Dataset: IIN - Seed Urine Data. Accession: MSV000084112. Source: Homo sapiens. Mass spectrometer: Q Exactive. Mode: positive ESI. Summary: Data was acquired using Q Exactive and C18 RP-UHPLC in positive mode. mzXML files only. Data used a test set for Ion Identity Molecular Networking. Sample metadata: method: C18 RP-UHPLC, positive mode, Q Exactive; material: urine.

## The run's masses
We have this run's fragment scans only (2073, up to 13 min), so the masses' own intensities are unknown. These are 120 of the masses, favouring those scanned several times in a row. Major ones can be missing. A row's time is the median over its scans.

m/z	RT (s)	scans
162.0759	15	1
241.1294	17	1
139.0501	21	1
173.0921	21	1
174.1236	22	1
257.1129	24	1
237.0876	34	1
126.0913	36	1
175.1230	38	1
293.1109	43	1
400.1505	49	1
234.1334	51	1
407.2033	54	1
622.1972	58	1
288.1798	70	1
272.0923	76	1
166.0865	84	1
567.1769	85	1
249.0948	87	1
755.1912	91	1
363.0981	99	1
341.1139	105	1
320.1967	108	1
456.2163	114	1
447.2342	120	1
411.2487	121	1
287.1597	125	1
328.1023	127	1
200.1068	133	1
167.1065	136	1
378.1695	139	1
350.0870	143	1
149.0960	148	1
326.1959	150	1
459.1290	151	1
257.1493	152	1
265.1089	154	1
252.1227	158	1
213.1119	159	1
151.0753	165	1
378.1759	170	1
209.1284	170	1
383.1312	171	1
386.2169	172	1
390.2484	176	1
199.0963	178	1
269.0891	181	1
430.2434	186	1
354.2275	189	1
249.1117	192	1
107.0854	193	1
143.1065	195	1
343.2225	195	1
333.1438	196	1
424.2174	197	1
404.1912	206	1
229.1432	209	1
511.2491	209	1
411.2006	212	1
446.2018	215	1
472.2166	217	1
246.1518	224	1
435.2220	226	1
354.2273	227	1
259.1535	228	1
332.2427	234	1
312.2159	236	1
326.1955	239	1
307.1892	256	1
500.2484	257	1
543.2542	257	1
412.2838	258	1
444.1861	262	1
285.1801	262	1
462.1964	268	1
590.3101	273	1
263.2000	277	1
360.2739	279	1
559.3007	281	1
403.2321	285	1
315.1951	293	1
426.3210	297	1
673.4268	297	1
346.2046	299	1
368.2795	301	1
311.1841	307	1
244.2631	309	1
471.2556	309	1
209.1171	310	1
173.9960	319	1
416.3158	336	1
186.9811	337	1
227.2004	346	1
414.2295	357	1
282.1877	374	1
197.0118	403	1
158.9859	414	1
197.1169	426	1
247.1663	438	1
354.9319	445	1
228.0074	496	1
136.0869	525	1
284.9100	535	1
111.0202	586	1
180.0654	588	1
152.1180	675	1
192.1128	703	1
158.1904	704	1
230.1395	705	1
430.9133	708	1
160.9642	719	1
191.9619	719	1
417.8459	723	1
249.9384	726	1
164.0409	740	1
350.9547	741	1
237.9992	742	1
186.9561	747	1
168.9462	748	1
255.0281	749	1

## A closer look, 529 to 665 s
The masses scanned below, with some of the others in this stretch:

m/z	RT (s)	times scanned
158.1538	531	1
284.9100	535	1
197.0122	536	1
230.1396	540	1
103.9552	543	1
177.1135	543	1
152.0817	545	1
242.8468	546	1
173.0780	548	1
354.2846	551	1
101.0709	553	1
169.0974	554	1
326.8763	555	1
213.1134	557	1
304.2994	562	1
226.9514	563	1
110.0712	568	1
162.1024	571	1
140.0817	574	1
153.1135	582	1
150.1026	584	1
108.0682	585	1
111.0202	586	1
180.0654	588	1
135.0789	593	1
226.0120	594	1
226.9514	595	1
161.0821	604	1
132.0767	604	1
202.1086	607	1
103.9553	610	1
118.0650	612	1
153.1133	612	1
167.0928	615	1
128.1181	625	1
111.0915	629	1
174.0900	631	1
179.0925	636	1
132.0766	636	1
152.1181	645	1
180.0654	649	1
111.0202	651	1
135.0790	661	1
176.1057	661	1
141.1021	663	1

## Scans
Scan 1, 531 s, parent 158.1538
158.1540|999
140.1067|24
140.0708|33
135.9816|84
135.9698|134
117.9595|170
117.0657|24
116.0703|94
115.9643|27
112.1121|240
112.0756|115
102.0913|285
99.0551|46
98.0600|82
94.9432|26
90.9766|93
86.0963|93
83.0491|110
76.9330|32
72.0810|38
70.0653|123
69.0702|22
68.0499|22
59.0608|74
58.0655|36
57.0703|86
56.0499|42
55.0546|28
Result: Precursor loses C2H6O to 112.1121, C4H8 to 102.0913. C9H20NO+; most likely C9H19NO as [M+H]+. No structure assigned. Confidence 0.90.

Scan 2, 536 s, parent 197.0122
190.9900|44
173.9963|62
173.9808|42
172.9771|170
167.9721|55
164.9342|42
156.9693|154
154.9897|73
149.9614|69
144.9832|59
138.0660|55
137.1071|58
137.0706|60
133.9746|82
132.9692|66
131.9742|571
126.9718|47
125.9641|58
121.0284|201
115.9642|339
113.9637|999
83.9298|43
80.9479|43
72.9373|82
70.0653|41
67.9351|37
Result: Likely inorganic or metal-containing ion. Confidence 0.80.

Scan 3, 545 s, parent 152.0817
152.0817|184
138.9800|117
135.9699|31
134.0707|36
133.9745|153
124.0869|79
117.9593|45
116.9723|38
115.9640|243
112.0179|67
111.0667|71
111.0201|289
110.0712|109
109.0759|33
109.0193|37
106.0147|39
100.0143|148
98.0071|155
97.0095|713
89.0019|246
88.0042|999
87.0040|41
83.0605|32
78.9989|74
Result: Precursor loses C2H2O to 110.0712. Tentative composition C7H10N3O+. May be an in-source fragment. Some main peaks are unassigned, so the spectrum may be mixed.

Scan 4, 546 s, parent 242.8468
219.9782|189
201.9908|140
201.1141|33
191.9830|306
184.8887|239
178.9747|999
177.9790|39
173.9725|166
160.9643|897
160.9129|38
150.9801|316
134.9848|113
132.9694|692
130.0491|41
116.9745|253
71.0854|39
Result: Likely inorganic or metal-containing ion. Confidence 0.80.

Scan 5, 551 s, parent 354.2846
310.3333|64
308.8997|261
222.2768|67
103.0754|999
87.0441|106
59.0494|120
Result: C17H40NO6+; most likely C17H36O6 as [M+NH4]+. No structure assigned. Confidence 0.83. Likely class: Organooxygen compounds.
Structure candidates for C17H36O6 [M+NH4]+, most likely first:
  CCCCCCOCCOCCOCCOCCOCCOC: 15%
  not listed: 85%

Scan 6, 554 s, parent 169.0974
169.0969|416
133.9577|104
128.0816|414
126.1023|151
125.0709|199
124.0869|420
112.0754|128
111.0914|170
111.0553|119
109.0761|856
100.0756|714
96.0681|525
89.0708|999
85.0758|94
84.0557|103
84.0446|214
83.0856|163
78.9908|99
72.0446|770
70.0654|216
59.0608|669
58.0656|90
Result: Precursor loses C2H4O2 to 109.0761. C8H13N2O2+; most likely C8H12N2O2 as [M+H]+. No structure assigned. Confidence 0.78.
Structure candidates for C8H12N2O2 [M+H]+, most likely first:
  N-(3-aminopropyl)furan-2-carboxamide, NCCCNC(=O)c1ccco1: 26%
  not listed: 74%

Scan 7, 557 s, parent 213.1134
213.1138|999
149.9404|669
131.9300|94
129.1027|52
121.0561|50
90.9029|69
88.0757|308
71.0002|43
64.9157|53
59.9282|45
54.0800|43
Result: Likely inorganic or metal-containing ion. A better scan would help confirm this. Confidence 0.78.

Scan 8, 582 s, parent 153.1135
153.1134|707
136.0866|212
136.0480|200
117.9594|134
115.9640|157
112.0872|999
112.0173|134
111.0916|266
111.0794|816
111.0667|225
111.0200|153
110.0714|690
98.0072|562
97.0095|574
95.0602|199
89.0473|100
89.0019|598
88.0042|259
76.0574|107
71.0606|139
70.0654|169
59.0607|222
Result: Precursor loses NH3 to 136.0866, C3H6 to 111.0667. Tentative composition C7H13N4+. Confidence 0.89.

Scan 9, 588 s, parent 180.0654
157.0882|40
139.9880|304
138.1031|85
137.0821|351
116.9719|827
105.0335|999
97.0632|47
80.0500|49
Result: Precursor loses C2H5NO2 to 105.0335. The ion is C9H10NO3+. Some main peaks are unassigned, so the spectrum may be mixed.

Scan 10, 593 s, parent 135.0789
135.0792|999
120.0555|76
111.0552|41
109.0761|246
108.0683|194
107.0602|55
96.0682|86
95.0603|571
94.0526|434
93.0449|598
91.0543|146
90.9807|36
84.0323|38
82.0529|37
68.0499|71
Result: Precursor loses HCN to 108.0683. Small ions: 120.0555 C6H6N3+, 95.0603 C5H7N2+, 93.0449 C5H5N2+, 91.0543 C7H7+, 68.0499 C4H6N+. Often a marker: 91.0543 (benzyl or tropylium); isomers are possible. Formula: undetermined. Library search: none.

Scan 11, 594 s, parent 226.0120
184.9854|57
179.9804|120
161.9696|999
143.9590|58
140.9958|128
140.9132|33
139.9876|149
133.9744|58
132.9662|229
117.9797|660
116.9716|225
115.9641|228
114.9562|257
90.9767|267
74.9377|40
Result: Likely inorganic or metal-containing ion. Confidence 0.80.

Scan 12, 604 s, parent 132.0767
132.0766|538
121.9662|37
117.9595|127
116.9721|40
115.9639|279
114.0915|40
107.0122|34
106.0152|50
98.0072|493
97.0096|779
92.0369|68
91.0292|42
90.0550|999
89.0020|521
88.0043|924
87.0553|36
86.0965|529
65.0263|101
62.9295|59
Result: Likely Creatine, CN(CC(=O)O)C(=N)N or a close isomer (C4H9N3O2, [M+H]+). Some main peaks are unassigned, so the spectrum may be mixed.

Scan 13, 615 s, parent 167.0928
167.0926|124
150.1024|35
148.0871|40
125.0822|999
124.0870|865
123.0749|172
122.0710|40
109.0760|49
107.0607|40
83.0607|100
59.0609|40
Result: Precursor loses C2H2O to 125.0822, HNCO to 124.0870. C7H11N4O+; most likely C7H10N4O as [M+H]+. No structure assigned. Confidence 0.89.
Structure candidates for C7H10N4O [M+H]+, most likely first:
  N-(2-amino-6-methylpyrimidin-4-yl)acetamide, CC(=O)Nc1cc(C)nc(N)n1: 29%
  CC(=O)Nc1nc(C)nc(C)n1 (in silico): 5%
  not listed: 66%

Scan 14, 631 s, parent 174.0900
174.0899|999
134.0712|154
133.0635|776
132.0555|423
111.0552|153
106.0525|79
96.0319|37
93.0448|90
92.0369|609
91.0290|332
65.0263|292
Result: Small ions: 134.0712 C7H8N3+, 132.0555 C7H6N3+. Formula: undetermined. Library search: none.

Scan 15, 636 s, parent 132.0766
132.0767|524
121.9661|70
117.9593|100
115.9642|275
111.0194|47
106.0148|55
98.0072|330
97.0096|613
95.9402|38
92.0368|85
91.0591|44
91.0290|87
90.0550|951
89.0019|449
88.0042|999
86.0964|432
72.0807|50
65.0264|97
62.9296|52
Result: The ion is C4H10N3O2+. Some main peaks are unassigned, so the spectrum may be mixed.

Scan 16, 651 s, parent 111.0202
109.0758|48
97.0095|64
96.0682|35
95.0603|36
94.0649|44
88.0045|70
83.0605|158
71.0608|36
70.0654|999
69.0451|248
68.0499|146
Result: Formula: undetermined. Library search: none.

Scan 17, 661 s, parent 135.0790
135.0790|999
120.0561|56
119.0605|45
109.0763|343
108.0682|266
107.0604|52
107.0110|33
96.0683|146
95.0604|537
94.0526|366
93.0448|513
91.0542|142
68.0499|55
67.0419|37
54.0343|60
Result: Precursor loses HCN to 108.0682. Small ions: 107.0604 C6H7N2+, 95.0604 C5H7N2+, 93.0448 C5H5N2+, 91.0542 C7H7+, 68.0499 C4H6N+. Often a marker: 91.0542 (benzyl or tropylium); isomers are possible. Formula: undetermined. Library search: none.

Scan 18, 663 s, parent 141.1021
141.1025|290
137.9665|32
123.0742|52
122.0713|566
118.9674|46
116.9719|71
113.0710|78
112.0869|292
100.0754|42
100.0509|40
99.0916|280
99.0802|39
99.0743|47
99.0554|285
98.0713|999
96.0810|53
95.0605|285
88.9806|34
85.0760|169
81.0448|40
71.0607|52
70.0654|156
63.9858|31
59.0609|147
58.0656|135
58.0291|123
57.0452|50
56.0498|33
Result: Precursor loses C2H2O to 99.0916, C3H6 to 99.0554, C2H6O to 95.0605. Tentative composition C7H13N2O+.

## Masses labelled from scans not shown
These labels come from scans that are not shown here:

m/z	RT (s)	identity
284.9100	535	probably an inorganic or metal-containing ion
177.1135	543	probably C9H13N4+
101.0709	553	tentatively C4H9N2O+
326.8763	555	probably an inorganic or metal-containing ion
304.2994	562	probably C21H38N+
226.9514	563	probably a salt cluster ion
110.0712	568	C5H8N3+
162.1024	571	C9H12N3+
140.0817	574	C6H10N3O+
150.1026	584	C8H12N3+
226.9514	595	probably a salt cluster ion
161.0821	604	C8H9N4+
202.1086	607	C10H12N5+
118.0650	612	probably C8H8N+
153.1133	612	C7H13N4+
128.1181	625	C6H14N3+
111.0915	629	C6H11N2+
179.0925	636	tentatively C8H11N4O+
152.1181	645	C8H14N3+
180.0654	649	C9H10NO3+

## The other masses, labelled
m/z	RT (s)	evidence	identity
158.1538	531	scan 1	probably C9H19NO [M+H]+
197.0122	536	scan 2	probably an inorganic or metal-containing ion
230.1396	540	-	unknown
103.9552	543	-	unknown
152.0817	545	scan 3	tentatively C7H10N3O+ (the spectrum may be mixed)
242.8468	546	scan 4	probably an inorganic or metal-containing ion
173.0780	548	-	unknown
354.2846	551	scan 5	probably C17H36O6 [M+NH4]+
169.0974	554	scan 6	probably C8H12N2O2 [M+H]+
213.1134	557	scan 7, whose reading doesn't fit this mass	unknown
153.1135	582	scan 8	tentatively C7H13N4+
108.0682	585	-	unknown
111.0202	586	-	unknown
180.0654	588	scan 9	probably C9H10NO3+ (the spectrum may be mixed)
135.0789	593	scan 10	unknown
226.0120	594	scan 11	probably an inorganic or metal-containing ion
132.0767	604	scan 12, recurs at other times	likely Creatine or an isomer, C4H9N3O2 [M+H]+ (the spectrum may be mixed) (perhaps background, or a peak's tail)
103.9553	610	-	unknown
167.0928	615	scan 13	probably C7H10N4O [M+H]+
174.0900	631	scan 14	unknown
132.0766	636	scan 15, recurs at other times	probably C4H10N3O2+ (the spectrum may be mixed) (perhaps background, or a peak's tail)
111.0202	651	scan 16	unknown
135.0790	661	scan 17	unknown
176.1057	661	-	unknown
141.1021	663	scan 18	tentatively C7H13N2O+